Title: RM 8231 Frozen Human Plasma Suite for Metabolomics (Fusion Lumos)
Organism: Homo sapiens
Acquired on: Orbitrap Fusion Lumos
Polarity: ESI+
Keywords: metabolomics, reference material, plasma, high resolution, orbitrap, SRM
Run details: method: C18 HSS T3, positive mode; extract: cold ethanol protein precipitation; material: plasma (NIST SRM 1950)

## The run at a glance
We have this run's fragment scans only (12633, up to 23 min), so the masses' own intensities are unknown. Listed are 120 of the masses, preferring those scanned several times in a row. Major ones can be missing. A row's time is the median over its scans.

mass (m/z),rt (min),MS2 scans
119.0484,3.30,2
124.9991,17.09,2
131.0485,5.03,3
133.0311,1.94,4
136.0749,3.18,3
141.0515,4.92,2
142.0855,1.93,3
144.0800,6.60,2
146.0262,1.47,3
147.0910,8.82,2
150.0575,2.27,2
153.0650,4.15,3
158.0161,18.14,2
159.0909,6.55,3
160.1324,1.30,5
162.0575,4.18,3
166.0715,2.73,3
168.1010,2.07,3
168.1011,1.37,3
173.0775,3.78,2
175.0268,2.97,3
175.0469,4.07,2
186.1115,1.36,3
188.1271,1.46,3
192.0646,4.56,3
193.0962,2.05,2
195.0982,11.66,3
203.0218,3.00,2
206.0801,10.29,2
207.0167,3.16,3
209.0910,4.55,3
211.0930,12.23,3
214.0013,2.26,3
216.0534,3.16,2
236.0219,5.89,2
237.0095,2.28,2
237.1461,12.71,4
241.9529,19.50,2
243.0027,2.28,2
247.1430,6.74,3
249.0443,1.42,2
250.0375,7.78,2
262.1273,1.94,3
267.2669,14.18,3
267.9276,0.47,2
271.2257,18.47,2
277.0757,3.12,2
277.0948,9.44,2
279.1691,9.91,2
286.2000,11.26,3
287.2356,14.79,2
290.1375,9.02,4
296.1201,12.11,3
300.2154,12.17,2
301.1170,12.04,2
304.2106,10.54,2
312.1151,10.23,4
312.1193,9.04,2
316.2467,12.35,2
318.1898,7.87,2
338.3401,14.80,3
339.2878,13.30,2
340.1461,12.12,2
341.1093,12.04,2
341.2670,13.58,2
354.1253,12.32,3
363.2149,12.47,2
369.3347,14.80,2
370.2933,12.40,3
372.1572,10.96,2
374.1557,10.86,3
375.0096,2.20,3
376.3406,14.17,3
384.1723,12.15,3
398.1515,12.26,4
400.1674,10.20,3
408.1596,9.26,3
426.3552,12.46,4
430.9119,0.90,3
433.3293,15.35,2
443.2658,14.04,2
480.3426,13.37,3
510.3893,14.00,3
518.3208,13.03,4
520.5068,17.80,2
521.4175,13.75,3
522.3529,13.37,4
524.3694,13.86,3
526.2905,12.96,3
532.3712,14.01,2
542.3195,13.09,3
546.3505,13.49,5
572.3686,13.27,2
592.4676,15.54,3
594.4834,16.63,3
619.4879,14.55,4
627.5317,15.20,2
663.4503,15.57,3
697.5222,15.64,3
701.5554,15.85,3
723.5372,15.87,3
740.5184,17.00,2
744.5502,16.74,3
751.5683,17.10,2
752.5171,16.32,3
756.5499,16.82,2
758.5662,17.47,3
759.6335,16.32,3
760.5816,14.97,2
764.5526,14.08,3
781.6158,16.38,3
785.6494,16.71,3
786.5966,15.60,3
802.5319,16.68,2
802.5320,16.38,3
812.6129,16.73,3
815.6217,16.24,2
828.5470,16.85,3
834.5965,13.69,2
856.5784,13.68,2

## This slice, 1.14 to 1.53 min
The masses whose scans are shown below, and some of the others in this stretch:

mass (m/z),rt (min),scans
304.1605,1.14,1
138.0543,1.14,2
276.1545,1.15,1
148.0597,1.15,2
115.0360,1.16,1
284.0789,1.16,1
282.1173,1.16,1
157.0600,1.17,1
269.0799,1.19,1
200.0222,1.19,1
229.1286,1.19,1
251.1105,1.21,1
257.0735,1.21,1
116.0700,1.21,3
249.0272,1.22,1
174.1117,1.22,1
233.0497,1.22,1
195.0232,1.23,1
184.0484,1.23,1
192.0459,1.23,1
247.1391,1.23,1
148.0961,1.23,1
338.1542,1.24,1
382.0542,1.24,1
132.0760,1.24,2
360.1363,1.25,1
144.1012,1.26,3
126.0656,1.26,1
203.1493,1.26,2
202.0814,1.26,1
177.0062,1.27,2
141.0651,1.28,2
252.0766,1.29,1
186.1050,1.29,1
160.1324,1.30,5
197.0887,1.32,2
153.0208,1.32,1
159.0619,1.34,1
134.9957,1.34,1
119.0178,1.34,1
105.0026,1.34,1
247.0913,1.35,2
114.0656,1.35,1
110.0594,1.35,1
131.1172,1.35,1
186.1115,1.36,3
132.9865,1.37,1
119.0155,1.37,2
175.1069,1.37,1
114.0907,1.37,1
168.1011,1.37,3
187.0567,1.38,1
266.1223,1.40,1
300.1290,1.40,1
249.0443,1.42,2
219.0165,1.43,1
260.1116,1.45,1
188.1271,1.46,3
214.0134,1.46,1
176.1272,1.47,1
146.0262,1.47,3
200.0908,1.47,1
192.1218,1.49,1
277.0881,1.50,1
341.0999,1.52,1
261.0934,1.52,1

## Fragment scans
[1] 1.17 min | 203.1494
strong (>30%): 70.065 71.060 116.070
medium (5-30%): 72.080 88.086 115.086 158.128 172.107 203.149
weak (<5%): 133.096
[M+H]+ of Symmetric dimethylarginine (C8H18N4O2); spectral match. CN=C(NC)NCCCC(N)C(=O)O Could also be N,N-dimethylarginine (CN(C)C(N)=NCCCC(N)C(=O)O). (Organic acids and derivatives / Carboxylic acids and derivatives).
Assigned peaks: 203.149 C8H19N4O2+ (precursor); 172.107 C7H14N3O2+; 158.128 C7H16N3O+; 133.096 C5H13N2O2+; 116.070 C5H10NO2+; 115.086 C5H11N2O+; 88.086 C3H10N3+; 72.080 C4H10N+; 71.060 C3H7N2+; 70.065 C4H8N+

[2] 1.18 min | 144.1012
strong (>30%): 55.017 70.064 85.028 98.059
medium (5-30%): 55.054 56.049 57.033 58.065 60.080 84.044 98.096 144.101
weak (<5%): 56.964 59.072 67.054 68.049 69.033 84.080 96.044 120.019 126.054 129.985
The ion is C7H14NO2+.
Assigned peaks: 144.101 C7H14NO2+ (precursor); 98.096 C6H12N+; 98.059 C5H8NO+; 85.028 C4H5O2+; 84.044 C4H6NO+; 70.064 C4H8N+; 69.033 C4H5O+; 60.080 C3H10N+; 58.065 C3H8N+; 57.033 C3H5O+; 56.049 C3H6N+; 55.054 C4H7+; 55.017 C3H3O+

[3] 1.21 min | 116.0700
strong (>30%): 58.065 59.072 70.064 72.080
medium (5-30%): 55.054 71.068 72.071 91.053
The ion is C5H10NO2+. Possibly formed in the source.
Assigned peaks: 72.080 C4H10N+; 70.064 C4H8N+; 58.065 C3H8N+; 55.054 C4H7+

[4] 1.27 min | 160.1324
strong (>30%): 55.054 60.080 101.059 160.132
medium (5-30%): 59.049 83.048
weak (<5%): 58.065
The ion is C8H18NO2+.
Assigned peaks: 160.132 C8H18NO2+ (precursor); 101.059 C5H9O2+; 83.048 C5H7O+; 60.080 C3H10N+; 59.049 C3H7O+; 55.054 C4H7+

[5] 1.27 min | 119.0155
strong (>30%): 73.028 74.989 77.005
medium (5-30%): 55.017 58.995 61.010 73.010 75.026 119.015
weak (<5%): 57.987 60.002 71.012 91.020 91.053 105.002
Best ion formula, uncertain: C4H7O2S+. This ion alone may not settle the call.
Assigned peaks: 119.015 C4H7O2S+ (precursor); 77.005 C2H5OS+; 75.026 C3H7S+; 74.989 C2H3OS+; 73.028 C3H5O2+; 73.010 C3H5S+; 61.010 C2H5S+; 58.995 C2H3S+; 55.017 C3H3O+

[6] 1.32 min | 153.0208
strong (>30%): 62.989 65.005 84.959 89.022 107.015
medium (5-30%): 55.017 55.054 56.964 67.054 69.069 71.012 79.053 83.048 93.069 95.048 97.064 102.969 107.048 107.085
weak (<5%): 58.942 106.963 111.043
Ion C4H9O4S+, likely [M+H]+ of C4H8O4S; structure open.
Assigned peaks: 107.015 C3H7O2S+; 89.022 C3H5O3+; 71.012 C3H3O2+; 65.005 CH5OS+; 62.989 CH3OS+; 55.054 C4H7+; 55.017 C3H3O+
Chance of each structure for C4H8O4S [M+H]+: 2-hydroxy-3-methylsulfinylpropanoic acid, C[S+]([O-])CC(O)C(=O)O (in silico) 20%; not listed 80%

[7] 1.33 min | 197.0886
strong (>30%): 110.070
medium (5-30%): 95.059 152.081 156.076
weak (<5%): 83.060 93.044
Ion C7H14N2NaO3+, likely [M+Na]+ of C7H14N2O3; structure open. Likely class: Carboxylic acids and derivatives. This ion alone may not settle the call.
Assigned peaks: 95.059 C5H7N2+

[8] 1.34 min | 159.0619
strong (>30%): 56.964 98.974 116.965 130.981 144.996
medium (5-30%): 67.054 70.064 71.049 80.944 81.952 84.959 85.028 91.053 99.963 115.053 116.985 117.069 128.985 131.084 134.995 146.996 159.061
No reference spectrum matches. No confident formula. Small ions: 85.028 C4H5O2+.

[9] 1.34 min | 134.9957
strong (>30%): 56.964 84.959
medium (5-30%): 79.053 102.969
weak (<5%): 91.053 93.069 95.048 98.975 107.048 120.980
Reads as calcium adduct ion (CaC2H7O4+).

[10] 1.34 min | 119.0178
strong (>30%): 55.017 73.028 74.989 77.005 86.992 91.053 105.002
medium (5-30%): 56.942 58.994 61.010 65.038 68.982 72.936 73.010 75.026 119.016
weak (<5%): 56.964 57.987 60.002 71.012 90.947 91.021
Reads as magnesium adduct ion (MgC2H7O4+). A better scan would help confirm this.

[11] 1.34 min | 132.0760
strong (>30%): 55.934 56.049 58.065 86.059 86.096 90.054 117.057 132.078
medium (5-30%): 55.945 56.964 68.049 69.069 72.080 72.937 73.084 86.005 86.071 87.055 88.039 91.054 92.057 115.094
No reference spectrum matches. No confident formula. Losses from the precursor: CH3NO to 87.055, CH2O2 to 86.071. Small ions: 90.054 C3H8NO2+, 88.039 C3H6NO2+, 87.055 C3H7N2O+, 86.071 C3H8N3+, 86.059 C4H8NO+, 69.069 C5H9+, 68.049 C4H6N+, 58.065 C3H8N+, 56.049 C3H6N+.

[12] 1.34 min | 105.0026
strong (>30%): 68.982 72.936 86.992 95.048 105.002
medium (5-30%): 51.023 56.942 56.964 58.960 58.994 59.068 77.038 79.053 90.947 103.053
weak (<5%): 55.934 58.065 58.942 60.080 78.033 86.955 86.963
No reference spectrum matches. No confident formula. Losses from the precursor: H2O to 86.992, 2 H2O to 68.982.

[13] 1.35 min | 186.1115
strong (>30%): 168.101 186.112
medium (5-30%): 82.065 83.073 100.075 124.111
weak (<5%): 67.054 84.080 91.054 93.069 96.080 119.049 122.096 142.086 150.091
Ecgonine, C9H15NO3, [M+H]+, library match (level 2). SMILES CN1C2CCC1C(C(=O)O)C(O)C2. Class: Tropane alkaloids.
Assigned peaks: 186.112 C9H16NO3+ (precursor); 168.101 C9H14NO2+; 142.086 C7H12NO2+; 124.111 C8H14N+; 100.075 C5H10NO+; 93.069 C7H9+; 82.065 C5H8N+

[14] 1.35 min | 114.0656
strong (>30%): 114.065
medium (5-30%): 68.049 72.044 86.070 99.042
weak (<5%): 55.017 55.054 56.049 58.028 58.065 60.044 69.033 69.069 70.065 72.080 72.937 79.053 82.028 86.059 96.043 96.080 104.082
Best ion formula, uncertain: C4H8N3O+.

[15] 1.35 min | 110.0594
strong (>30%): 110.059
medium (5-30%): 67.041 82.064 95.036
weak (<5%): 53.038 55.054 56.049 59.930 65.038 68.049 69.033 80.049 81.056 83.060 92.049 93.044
Ion C6H8NO+, likely [M+H]+ of C6H7NO; structure open.
Assigned peaks: 110.059 C6H8NO+ (precursor); 95.036 C5H5NO+•; 92.049 C6H6N+; 82.064 C5H8N+; 80.049 C5H6N+; 69.033 C4H5O+; 68.049 C4H6N+; 65.038 C5H5+; 56.049 C3H6N+; 55.054 C4H7+; 53.038 C4H5+

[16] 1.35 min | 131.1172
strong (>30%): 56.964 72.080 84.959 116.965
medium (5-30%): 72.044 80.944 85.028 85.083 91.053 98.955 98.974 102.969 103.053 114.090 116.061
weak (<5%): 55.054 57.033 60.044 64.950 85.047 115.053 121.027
The ion is C6H15N2O+. Much of the strong signal is not assigned to this ion.

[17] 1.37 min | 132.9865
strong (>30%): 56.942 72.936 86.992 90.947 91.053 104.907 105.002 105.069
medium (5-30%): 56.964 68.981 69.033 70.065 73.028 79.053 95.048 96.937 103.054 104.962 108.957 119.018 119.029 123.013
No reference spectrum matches. No confident formula.

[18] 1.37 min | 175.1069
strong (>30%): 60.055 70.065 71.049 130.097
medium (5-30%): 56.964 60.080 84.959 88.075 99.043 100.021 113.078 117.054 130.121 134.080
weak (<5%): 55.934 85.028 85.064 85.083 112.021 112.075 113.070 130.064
Comes out with scan 7, and the two masses fit one molecule, C7H14N2O3, as [M+Na]+ there and [M+H]+ here. So this ion is probably C7H15N2O3+.
Assigned peaks: 134.080 C5H12NO3+; 117.054 C5H9O3+; 99.043 C5H7O2+; 88.075 C4H10NO+; 71.049 C4H7O+; 70.065 C4H8N+; 60.080 C3H10N+

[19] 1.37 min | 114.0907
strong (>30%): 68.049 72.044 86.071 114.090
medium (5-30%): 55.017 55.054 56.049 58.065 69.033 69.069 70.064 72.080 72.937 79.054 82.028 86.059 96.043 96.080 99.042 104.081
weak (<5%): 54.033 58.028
Ion C6H12NO+, likely [M+H]+ of C6H11NO; structure open.
Assigned peaks: 114.090 C6H12NO+ (precursor); 96.080 C6H10N+; 86.059 C4H8NO+; 79.054 C6H7+; 72.080 C4H10N+; 72.044 C3H6NO+; 70.064 C4H8N+; 69.069 C5H9+; 69.033 C4H5O+; 68.049 C4H6N+; 58.065 C3H8N+; 58.028 C2H4NO+; 56.049 C3H6N+; 55.054 C4H7+; 55.017 C3H3O+; 54.033 C3H4N+
Chance of each structure for C6H11NO [M+H]+: Caprolactam, OC1=NCCCCC1 32%; 2-imino-4-methylpentanal, CC(C)CC(=N)C=O 5%; 2-iminohexanal, CCCCC(=N)C=O 5%; not listed 58%

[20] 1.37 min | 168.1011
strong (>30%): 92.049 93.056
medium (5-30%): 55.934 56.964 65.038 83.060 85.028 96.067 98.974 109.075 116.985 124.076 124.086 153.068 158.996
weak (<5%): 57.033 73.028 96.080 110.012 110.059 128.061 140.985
Comes out with scan 13, and the two masses fit one molecule, C9H15NO3, as [M+H]+ there and [M+H-H2O]+ here. The ion is then C9H14NO2+.
Assigned peaks: 93.056 C6H7N+•; 92.049 C6H6N+; 85.028 C4H5O2+; 65.038 C5H5+; 57.033 C3H5O+

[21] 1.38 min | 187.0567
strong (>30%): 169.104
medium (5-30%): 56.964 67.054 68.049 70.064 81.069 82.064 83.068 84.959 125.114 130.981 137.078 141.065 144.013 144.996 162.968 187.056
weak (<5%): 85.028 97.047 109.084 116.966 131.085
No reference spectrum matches. No confident formula. Small ions: 141.065 C6H9N2O2+, 82.064 C5H8N+, 68.049 C4H6N+.

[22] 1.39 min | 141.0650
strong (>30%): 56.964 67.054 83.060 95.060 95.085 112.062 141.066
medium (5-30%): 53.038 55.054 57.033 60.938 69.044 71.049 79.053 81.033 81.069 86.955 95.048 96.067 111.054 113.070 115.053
Best ion formula, uncertain: C6H9N2O2+.
Assigned peaks: 141.066 C6H9N2O2+ (precursor); 113.070 C5H9N2O+; 111.054 C5H7N2O+; 95.060 C5H7N2+; 83.060 C4H7N2+; 81.033 C5H5O+; 71.049 C4H7O+; 69.044 C3H5N2+; 67.054 C5H7+; 57.033 C3H5O+; 55.054 C4H7+; 53.038 C4H5+

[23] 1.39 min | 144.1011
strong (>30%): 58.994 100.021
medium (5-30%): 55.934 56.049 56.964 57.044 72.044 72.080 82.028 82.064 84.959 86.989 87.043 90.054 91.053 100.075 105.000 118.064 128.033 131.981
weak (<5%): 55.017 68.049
The ion is C7H14NO2+. A better scan would help confirm this. Much of the strong signal is not assigned to this ion.

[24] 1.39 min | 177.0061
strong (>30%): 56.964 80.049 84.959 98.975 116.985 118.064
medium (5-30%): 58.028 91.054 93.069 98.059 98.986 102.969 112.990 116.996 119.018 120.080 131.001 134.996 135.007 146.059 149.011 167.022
Reads as calcium adduct ion (CaC4H9O5+).

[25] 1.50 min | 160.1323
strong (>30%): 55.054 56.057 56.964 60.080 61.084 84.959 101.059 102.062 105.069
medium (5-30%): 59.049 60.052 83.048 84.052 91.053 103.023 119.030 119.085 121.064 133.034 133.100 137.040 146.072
The ion is C8H18NO2+. Much of the strong signal is not assigned to this ion.

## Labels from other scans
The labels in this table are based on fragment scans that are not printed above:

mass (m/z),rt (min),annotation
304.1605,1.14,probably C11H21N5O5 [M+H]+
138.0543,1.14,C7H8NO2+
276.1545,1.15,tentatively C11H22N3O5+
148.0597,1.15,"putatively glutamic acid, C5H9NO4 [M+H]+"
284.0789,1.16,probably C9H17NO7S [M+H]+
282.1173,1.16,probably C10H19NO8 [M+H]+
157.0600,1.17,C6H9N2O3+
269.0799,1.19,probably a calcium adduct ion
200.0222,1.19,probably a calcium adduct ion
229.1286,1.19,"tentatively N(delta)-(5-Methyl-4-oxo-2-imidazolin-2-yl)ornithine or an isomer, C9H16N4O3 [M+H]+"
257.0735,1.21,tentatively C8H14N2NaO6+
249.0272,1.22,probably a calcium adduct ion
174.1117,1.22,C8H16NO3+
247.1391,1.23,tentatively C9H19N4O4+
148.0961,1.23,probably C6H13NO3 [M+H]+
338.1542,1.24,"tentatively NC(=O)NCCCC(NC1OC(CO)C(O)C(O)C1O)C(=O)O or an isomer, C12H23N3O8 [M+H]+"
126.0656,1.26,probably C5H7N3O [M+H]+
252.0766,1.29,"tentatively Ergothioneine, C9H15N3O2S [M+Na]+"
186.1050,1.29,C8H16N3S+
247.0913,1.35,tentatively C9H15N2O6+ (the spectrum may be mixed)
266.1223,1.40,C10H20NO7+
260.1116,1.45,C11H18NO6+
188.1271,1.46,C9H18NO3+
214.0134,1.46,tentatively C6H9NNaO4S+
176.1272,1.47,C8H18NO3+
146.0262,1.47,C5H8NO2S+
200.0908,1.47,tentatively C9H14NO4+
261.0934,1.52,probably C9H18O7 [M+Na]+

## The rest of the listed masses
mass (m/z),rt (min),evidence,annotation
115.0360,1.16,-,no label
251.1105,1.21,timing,probably [M+Na]+ of the molecule that gives 229.1286 (C9H16N4O3)
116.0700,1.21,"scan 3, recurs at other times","C5H10NO2+ (perhaps background, or a peak's tail)"
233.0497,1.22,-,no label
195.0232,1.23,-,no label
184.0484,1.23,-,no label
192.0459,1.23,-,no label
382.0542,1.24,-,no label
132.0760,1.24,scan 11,no label
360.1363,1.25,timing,probably [M+Na]+ of the molecule that gives 338.1542 (tentatively NC(=O)NCCCC(NC1OC(CO)C(O)C(O)C1O)C(=O)O or an isomer)
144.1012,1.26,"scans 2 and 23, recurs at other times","C7H14NO2+ (perhaps background, or a peak's tail)"
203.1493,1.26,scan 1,"putatively Symmetric dimethylarginine or an isomer, C8H18N4O2 [M+H]+"
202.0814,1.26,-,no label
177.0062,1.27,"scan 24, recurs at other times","probably a calcium adduct ion (perhaps background, or a peak's tail)"
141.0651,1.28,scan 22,tentatively C6H9N2O2+
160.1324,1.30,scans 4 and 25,C8H18NO2+
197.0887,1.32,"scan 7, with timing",probably [M+Na]+ of the molecule that gives 175.1069 (C7H14N2O3)
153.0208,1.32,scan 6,probably C4H8O4S [M+H]+
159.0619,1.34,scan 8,no label
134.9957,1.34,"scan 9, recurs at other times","probably a calcium adduct ion (perhaps background, or a peak's tail)"
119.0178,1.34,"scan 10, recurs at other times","probably a magnesium adduct ion (perhaps background, or a peak's tail)"
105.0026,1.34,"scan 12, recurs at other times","no label (perhaps background, or a peak's tail)"
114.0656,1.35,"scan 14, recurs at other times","tentatively C4H8N3O+ (perhaps background, or a peak's tail)"
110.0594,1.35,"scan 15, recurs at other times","probably C6H7NO [M+H]+ (perhaps background, or a peak's tail)"
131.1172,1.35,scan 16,probably C6H15N2O+ (the spectrum may be mixed)
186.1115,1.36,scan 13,"putatively Ecgonine, C9H15NO3 [M+H]+"
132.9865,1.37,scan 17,no label
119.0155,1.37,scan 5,tentatively C4H7O2S+
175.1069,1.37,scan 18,probably C7H14N2O3 [M+H]+
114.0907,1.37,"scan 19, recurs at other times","probably C6H11NO [M+H]+ (perhaps background, or a peak's tail)"
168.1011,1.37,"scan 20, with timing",probably [M+H-H2O]+ of the molecule that gives 186.1115 (putatively Ecgonine)
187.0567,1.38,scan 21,no label
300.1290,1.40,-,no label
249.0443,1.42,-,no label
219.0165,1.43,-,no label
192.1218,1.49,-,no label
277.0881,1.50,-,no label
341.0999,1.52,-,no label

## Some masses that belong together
- At 1.19 min, 2 masses probably come from one molecule, tentatively N(delta)-(5-Methyl-4-oxo-2-imidazolin-2-yl)ornithine or an isomer (C9H16N4O3): 229.1286 [M+H]+ and 251.1105 [M+Na]+.
- At 1.24 min, 2 masses probably come from one molecule, tentatively NC(=O)NCCCC(NC1OC(CO)C(O)C(O)C1O)C(=O)O or an isomer (C12H23N3O8): 338.1542 [M+H]+ and 360.1363 [M+Na]+.
- At 1.36 min, 2 masses probably come from one molecule, putatively Ecgonine (C9H15NO3): 186.1115 [M+H]+ and 168.1011 [M+H-H2O]+.
- At 1.37 min, 2 masses probably come from one molecule, C7H14N2O3: 175.1069 [M+H]+ and 197.0887 [M+Na]+.